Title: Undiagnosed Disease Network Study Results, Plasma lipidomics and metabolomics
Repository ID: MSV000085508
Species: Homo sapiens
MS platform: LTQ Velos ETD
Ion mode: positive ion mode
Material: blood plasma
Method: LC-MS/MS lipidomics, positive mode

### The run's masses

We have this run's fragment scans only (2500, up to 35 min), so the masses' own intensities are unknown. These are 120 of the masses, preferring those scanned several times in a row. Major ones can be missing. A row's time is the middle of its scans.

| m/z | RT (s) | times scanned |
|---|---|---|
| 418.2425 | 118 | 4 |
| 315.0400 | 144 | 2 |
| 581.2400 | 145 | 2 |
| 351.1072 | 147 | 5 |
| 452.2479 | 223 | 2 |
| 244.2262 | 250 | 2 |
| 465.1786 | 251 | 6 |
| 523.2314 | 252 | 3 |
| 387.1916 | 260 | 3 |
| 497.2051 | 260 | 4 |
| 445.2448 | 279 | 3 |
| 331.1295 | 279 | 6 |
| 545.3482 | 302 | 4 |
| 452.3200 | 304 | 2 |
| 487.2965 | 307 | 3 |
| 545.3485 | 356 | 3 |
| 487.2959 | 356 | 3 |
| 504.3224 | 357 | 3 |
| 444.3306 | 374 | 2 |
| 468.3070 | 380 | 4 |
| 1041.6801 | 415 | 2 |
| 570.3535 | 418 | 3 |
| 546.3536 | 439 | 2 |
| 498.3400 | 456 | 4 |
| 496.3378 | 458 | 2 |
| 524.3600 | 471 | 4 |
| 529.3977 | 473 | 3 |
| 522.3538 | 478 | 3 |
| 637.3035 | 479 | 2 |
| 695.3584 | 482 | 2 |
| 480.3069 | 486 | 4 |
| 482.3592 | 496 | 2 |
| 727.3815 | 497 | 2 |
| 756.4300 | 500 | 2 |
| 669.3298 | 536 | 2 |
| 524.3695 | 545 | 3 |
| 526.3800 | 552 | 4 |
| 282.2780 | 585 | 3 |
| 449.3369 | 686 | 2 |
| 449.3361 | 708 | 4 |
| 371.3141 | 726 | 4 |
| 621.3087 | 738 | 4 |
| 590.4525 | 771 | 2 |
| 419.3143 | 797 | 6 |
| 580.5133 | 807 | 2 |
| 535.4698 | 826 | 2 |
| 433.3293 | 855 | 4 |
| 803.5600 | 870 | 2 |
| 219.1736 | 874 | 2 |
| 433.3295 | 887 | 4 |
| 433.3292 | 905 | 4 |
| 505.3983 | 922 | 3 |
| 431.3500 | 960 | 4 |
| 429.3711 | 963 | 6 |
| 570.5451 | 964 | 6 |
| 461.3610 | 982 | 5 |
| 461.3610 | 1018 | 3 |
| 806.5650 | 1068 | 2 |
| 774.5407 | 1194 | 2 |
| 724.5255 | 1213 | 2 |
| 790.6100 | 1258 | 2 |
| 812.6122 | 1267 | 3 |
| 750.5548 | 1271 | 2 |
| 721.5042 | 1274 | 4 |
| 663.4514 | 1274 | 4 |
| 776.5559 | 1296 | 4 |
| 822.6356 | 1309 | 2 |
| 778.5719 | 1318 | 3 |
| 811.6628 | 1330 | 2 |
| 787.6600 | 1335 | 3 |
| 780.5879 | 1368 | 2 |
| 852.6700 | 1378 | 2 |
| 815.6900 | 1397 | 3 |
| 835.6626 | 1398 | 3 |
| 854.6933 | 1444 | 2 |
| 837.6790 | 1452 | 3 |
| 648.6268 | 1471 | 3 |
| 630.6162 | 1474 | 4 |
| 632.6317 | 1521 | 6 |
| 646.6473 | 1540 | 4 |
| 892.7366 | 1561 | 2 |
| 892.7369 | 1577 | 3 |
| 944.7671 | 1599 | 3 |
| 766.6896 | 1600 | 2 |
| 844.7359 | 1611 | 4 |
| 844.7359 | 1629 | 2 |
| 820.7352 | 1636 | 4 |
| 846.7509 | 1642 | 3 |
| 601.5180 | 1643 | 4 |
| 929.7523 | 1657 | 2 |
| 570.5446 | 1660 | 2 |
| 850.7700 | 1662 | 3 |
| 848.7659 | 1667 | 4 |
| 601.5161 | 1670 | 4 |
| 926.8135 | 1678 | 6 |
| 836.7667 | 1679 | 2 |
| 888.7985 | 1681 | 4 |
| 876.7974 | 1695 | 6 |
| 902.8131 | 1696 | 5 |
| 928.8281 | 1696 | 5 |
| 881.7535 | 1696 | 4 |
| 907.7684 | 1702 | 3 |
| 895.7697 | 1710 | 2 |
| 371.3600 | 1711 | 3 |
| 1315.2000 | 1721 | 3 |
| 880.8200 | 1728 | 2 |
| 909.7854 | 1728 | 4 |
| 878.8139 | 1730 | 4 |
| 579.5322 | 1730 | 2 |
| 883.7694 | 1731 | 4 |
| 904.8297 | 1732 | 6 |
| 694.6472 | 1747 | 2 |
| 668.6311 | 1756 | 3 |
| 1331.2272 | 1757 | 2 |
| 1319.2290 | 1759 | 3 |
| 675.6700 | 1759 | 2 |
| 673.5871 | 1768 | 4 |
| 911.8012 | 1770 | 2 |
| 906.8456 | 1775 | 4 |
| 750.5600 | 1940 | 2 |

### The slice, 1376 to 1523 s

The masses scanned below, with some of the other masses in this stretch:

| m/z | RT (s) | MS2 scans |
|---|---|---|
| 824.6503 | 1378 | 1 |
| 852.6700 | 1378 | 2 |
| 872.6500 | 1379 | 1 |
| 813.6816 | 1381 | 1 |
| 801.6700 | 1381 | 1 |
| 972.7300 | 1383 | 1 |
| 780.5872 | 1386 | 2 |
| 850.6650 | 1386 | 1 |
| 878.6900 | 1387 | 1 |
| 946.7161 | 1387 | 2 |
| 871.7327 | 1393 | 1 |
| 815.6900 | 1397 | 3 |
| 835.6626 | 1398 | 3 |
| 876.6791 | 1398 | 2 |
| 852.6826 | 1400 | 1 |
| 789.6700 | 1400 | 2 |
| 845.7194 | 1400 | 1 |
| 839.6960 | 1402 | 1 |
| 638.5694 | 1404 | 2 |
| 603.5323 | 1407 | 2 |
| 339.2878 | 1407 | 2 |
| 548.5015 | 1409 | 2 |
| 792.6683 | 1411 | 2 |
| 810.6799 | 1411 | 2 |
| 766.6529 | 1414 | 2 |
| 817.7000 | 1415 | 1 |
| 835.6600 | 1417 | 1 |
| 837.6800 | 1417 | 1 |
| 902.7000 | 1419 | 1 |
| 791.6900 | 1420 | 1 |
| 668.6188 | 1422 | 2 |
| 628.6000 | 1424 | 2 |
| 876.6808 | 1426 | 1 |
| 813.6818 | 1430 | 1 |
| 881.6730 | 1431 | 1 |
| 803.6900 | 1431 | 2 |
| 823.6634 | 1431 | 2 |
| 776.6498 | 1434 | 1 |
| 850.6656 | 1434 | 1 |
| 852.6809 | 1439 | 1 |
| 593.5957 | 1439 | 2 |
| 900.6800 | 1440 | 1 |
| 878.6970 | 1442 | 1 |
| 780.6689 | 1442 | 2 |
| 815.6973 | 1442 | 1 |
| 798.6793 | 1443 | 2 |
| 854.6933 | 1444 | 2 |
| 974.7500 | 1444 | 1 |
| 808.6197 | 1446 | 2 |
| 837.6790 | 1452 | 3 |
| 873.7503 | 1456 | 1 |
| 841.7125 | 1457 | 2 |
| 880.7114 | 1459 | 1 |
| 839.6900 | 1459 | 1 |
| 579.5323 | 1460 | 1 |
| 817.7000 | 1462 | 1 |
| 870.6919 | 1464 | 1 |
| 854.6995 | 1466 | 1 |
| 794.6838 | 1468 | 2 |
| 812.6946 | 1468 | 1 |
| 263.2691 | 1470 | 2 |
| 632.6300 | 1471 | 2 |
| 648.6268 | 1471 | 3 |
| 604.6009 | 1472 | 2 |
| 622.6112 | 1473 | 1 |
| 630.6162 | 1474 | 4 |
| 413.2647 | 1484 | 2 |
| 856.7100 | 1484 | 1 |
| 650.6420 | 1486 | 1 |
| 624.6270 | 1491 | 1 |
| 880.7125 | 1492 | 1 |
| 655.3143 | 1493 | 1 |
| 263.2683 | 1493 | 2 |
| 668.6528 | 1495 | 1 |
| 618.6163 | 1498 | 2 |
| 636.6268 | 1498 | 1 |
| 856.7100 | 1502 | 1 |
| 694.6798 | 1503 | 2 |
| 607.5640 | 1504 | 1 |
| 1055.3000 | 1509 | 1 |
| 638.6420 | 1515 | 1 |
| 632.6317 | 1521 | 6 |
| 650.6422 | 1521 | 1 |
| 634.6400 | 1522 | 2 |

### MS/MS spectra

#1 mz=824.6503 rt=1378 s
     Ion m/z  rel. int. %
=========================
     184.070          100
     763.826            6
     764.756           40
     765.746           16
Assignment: The ion is C48H91NO7P+. A better scan would help confirm this.

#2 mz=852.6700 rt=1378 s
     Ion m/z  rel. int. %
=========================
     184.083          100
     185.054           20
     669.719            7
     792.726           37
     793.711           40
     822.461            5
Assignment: Best ion formula, uncertain: C50H93NO7P+. The selected precursor is its M+2 isotope peak.

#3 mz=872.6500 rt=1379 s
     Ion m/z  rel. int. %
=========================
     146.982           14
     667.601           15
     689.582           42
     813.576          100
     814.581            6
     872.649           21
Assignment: Ion C50H92NNaO7P+, likely [M+Na]+ of C50H92NO7P; structure open.
Fragment ions: 872.649 precursor | 813.576 C47H83NaO7P+ | 667.601 C45H79O3+ | 146.982 C2H5NaO4P+

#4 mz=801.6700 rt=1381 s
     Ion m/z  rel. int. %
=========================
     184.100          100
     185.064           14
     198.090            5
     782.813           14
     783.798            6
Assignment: Best ion formula, uncertain: C46H92N2O6P+. The selected precursor is its M+2 isotope peak.

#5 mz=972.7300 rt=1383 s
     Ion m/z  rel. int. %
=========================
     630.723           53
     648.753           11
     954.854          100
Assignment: Best ion formula, uncertain: C54H102NO13+. A better scan would help confirm this. Much of the strong signal is not assigned to this ion.

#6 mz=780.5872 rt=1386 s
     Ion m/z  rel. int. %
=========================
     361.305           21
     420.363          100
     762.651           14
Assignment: Best ion formula, uncertain: C45H83NO7P+. A better scan would help confirm this.

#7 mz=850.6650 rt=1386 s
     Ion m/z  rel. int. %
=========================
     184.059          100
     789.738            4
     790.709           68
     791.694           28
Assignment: Best ion formula, uncertain: C50H93NO7P+. A better scan would help confirm this.

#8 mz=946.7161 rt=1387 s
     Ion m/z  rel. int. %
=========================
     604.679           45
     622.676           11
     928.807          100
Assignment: The ion is C52H100NO13+. A better scan would help confirm this. Much of the strong signal is not assigned to this ion.

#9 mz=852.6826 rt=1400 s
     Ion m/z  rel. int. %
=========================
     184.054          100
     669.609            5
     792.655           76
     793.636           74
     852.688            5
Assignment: Best ion formula, uncertain: C50H95NO7P+. A better scan would help confirm this. Much of the strong signal is not assigned to this ion.

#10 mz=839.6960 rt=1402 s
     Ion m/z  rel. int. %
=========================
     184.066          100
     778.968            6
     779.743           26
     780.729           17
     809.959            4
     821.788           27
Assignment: Best ion formula, uncertain: C49H96N2O6P+. A better scan would help confirm this.

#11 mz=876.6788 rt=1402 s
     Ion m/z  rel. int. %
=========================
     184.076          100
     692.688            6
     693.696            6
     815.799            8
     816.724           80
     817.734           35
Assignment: Best ion formula, uncertain: C52H95NO7P+. A better scan would help confirm this. Much of the strong signal is not assigned to this ion.

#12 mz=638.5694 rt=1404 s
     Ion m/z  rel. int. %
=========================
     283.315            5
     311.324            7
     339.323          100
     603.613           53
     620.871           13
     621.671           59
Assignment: Best ion formula, uncertain: C39H76NO5+. A better scan would help confirm this. Much of the strong signal is not assigned to this ion.

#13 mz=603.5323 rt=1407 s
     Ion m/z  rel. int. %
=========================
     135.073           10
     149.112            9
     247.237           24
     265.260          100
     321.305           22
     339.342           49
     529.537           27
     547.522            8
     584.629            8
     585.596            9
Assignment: Best ion formula, uncertain: C39H71O4+.

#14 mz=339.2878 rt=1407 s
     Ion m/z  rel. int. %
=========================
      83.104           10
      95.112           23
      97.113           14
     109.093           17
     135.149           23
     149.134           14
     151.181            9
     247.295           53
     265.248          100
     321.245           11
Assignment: The ion is C21H39O3+. A better scan would help confirm this. Much of the strong signal is not assigned to this ion.

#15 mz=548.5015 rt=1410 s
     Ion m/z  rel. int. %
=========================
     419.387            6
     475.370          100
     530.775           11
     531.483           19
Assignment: The ion is C35H66NO3+. A better scan would help confirm this. Much of the strong signal is not assigned to this ion.

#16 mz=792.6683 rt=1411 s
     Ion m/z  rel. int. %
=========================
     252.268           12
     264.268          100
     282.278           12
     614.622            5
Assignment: Likely the lipid HexCer 42:2;O2 (C48H91NO8, [M+H-H2O]+).
Fragment ions: 614.622 C42H80NO+ | 282.278 C18H36NO+ | 264.268 C18H34N+ | 252.268 C17H34N+

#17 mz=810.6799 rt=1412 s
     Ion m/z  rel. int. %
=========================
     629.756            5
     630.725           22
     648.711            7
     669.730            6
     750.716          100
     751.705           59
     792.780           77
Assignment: Best ion formula, uncertain: C48H92NO8+. A better scan would help confirm this. Much of the strong signal is not assigned to this ion.

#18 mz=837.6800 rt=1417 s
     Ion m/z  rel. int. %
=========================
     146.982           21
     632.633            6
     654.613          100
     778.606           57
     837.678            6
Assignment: Likely the lipid SM 42:1;O2 (C47H95N2O6P, [M+Na]+).
Fragment ions: 837.678 precursor | 778.606 C44H86NNaO6P+ | 654.613 C42H81NNaO2+ | 632.633 C42H82NO2+ | 146.982 C2H5NaO4P+

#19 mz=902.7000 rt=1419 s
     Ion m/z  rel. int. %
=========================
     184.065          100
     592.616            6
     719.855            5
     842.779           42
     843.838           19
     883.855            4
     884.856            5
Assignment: Best ion formula, uncertain: C54H97NO7P+. A better scan would help confirm this.

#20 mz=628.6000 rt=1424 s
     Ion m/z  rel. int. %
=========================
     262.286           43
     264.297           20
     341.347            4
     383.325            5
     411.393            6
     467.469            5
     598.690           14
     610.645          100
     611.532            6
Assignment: The ion is C42H78NO2+. A better scan would help confirm this. Much of the strong signal is not assigned to this ion.

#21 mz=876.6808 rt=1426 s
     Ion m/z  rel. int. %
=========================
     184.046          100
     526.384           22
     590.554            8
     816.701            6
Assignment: Best ion formula, uncertain: C52H95NO7P+. A better scan would help confirm this.

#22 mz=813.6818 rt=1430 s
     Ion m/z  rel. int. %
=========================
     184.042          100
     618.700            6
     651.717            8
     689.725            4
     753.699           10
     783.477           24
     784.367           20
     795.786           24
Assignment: Likely the lipid SM 42:2;O2 (C47H93N2O6P, [M+H]+). A better scan would help confirm this.
Fragment ions: 689.725 C46H93N2O+

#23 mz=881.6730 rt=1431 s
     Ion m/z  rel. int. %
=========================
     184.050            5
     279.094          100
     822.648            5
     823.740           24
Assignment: Best ion formula, uncertain: C50H94N2O8P+. A better scan would help confirm this.
Fragment ions: 279.094 C6H20N2O8P+

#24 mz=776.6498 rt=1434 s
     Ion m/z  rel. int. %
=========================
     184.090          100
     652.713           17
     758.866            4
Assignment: Best ion formula, uncertain: C44H91NO7P+. A better scan would help confirm this.

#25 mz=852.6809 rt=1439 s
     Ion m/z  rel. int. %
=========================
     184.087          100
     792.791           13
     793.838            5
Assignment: Likely the lipid PC O-42:4 (C50H94NO7P, [M+H]+). A better scan would help confirm this.

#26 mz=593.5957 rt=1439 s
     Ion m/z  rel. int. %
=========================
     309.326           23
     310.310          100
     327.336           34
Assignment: [M+H]+ of C38H76N2O2; probably CCCCCCCCCCCCCCCCCC(=O)NCCNC(=O)CCCCCCCCCCCCCCCCC or a near isomer. Class: Fatty Acyls.
Fragment ions: 327.336 C20H43N2O+ | 310.310 C20H40NO+ | 309.326 C20H41N2+

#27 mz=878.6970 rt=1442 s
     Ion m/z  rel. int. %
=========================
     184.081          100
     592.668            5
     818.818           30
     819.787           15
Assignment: Best ion formula, uncertain: C52H97NO7P+. A better scan would help confirm this.

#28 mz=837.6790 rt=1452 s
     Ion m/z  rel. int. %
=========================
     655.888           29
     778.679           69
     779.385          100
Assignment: The ion is C47H95N2NaO6P+. A better scan would help confirm this. Much of the strong signal is not assigned to this ion.

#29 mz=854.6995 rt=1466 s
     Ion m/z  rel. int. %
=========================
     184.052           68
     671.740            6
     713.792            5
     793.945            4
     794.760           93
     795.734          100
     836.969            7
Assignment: Best ion formula, uncertain: C50H97NO7P+. A better scan would help confirm this.

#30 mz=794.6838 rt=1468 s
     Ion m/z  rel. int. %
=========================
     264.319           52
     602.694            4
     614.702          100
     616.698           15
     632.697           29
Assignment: The ion is C48H92NO7+. A better scan would help confirm this. Much of the strong signal is not assigned to this ion.

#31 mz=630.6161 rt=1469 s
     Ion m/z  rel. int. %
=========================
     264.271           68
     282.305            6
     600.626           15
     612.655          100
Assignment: The ion is C42H80NO2+. A better scan would help confirm this. Much of the strong signal is not assigned to this ion.

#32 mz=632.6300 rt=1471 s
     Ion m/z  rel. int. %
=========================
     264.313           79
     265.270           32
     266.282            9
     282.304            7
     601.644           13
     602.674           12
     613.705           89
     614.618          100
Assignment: The ion is C42H82NO2+. A better scan would help confirm this. Much of the strong signal is not assigned to this ion.

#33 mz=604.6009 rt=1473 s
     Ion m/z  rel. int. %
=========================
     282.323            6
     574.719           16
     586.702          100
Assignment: The ion is C40H78NO2+. A better scan would help confirm this. Much of the strong signal is not assigned to this ion.

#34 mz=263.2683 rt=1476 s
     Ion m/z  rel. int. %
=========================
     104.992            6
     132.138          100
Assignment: Best ion formula, uncertain: C14H35N2O2+.
Fragment ions: 132.138 C7H18NO+

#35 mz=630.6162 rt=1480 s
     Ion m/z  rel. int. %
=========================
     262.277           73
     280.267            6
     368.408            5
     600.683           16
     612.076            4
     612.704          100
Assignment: The ion is C42H80NO2+. A better scan would help confirm this. Much of the strong signal is not assigned to this ion.

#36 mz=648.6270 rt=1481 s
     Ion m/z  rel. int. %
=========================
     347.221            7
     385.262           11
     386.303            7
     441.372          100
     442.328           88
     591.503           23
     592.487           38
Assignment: Best ion formula, uncertain: C42H82NO3+. A better scan would help confirm this.

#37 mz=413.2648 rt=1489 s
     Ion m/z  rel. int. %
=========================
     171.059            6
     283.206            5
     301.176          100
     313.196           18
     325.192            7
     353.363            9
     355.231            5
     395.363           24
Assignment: Best ion formula, uncertain: C24H38NaO4+. Class: Phenol esters.
Fragment ions: 301.176 C17H26NaO3+

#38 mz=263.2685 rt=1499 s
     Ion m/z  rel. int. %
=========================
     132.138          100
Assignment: Best ion formula, uncertain: C14H35N2O2+.
Fragment ions: 132.138 C7H18NO+

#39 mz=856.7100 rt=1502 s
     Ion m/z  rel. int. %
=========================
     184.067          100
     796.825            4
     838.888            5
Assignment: Best ion formula, uncertain: C50H99NO7P+. A better scan would help confirm this. Much of the strong signal is not assigned to this ion.

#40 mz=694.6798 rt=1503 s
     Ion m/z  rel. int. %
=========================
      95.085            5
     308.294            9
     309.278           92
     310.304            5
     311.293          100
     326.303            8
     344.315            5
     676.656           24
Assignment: Ranked ion formulas (unconfirmed): C43H88N3O3+, score 0.50. The first would be C43H87N3O3 as [M+H]+. Under C43H88N3O3+: assigned ions: 344.315 C20H42NO3+, 311.293 C20H39O2+, 309.278 C20H37O2+, 308.294 C20H38NO+, 95.085 C7H11+. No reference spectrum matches.

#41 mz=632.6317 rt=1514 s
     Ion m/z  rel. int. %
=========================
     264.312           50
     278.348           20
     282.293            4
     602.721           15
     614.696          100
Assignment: Reads as inorganic or metal-containing ion.

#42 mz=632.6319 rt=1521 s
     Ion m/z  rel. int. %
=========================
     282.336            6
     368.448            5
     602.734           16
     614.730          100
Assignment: Best ion formula, uncertain: C42H82NO2+. A better scan would help confirm this. Much of the strong signal is not assigned to this ion.

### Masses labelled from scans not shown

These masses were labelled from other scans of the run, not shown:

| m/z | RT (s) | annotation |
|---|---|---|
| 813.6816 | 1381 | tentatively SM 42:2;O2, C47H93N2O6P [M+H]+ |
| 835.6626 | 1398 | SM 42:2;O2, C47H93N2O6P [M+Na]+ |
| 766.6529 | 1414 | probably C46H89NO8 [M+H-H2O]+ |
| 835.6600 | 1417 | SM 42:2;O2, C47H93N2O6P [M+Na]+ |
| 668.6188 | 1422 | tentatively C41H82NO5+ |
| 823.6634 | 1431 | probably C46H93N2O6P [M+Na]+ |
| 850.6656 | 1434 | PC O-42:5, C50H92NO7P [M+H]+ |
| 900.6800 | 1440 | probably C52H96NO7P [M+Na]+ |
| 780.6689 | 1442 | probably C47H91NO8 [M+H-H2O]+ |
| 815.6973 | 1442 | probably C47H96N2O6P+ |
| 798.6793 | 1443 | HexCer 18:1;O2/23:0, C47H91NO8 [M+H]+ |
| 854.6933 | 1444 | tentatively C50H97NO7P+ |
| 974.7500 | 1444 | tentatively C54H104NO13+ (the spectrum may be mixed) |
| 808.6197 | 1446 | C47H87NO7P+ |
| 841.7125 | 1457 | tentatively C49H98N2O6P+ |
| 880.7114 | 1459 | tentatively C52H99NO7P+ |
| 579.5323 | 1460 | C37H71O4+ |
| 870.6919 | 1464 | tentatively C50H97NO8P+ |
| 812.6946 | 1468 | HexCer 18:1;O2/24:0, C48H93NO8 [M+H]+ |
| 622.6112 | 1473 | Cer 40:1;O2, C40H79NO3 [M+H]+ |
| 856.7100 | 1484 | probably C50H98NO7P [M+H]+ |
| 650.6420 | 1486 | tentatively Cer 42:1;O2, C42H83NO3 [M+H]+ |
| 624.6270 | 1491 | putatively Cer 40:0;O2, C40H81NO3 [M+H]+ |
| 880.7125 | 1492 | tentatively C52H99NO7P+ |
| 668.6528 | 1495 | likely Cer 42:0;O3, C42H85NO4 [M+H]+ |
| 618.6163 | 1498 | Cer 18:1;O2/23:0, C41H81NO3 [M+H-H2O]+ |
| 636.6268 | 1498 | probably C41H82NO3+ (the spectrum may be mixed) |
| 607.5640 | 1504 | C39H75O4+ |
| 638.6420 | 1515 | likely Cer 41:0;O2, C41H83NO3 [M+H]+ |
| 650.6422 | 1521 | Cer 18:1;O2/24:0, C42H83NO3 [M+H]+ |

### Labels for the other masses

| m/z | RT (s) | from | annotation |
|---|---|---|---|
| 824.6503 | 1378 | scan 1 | probably C48H91NO7P+ |
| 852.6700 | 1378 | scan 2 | perhaps an isotope peak of C50H93NO7P+ |
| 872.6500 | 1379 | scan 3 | probably C50H92NO7P [M+Na]+ |
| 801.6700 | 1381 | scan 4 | perhaps an isotope peak of C46H92N2O6P+ |
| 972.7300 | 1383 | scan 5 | tentatively C54H102NO13+ (the spectrum may be mixed) |
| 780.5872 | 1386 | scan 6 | tentatively C45H83NO7P+ |
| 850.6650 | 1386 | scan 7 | tentatively C50H93NO7P+ |
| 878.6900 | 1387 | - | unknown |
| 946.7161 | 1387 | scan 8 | probably C52H100NO13+ (the spectrum may be mixed) |
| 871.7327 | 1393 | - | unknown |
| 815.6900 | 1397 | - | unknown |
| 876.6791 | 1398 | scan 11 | tentatively C52H95NO7P+ (the spectrum may be mixed) |
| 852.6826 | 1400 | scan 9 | tentatively C50H95NO7P+ (the spectrum may be mixed) |
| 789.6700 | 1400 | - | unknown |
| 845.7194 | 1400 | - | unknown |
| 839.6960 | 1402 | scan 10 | tentatively C49H96N2O6P+ |
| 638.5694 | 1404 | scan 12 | tentatively C39H76NO5+ (the spectrum may be mixed) |
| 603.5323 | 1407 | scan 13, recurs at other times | tentatively C39H71O4+ (perhaps background, or a peak's tail) |
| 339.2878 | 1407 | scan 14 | probably C21H39O3+ (the spectrum may be mixed) |
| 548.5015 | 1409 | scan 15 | probably C35H66NO3+ (the spectrum may be mixed) |
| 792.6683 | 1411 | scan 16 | likely HexCer 42:2;O2, C48H91NO8 [M+H-H2O]+ |
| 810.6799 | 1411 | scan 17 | tentatively C48H92NO8+ (the spectrum may be mixed) |
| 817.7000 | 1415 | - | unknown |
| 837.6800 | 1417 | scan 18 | likely SM 42:1;O2, C47H95N2O6P [M+Na]+ |
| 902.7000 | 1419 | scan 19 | tentatively C54H97NO7P+ |
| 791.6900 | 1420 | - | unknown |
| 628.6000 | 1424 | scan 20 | probably C42H78NO2+ (the spectrum may be mixed) |
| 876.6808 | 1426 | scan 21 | tentatively C52H95NO7P+ |
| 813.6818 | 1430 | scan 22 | likely SM 42:2;O2, C47H93N2O6P [M+H]+ |
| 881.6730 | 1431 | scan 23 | tentatively C50H94N2O8P+ |
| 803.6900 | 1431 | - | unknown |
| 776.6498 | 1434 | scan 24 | tentatively C44H91NO7P+ |
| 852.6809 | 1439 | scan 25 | likely PC O-42:4, C50H94NO7P [M+H]+ |
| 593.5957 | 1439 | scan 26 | likely CCCCCCCCCCCCCCCCCC(=O)NCCNC(=O)CCCCCCCCCCCCCCCCC or an isomer, C38H76N2O2 [M+H]+, usually a lab contaminant |
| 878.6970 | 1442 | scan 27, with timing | probably [M+H]+ of the molecule that gives 900.6800 (C52H96NO7P) |
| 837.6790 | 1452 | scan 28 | probably C47H95N2NaO6P+ (the spectrum may be mixed) |
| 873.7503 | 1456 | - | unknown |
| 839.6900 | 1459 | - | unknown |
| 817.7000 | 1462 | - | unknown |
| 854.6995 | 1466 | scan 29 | tentatively C50H97NO7P+ |
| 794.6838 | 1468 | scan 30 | probably C48H92NO7+ (the spectrum may be mixed) |
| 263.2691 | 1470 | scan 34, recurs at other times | tentatively C14H35N2O2+ (perhaps background, or a peak's tail) |
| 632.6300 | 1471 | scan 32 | probably C42H82NO2+ (the spectrum may be mixed) |
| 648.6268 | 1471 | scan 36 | tentatively C42H82NO3+ |
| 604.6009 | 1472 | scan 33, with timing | probably [M+H-H2O]+ of the molecule that gives 622.6112 (Cer 40:1;O2) |
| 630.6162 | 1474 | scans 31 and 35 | probably C42H80NO2+ (the spectrum may be mixed) |
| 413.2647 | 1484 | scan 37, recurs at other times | tentatively C24H38NaO4+ (perhaps background, or a peak's tail) |
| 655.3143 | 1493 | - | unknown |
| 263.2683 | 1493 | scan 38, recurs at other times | tentatively C14H35N2O2+ (perhaps background, or a peak's tail) |
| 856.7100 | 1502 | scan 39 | tentatively C50H99NO7P+ (the spectrum may be mixed) |
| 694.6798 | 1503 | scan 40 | unknown |
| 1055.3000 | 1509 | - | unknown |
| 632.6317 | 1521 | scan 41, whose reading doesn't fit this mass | unknown |
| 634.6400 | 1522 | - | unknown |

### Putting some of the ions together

- At 1440 s, 2 masses probably come from one molecule, C52H96NO7P: 900.6800 [M+Na]+ and 878.6970 [M+H]+.
- At 1473 s, 2 masses probably come from one molecule, Cer 40:1;O2 (C40H79NO3): 622.6112 [M+H]+ and 604.6009 [M+H-H2O]+.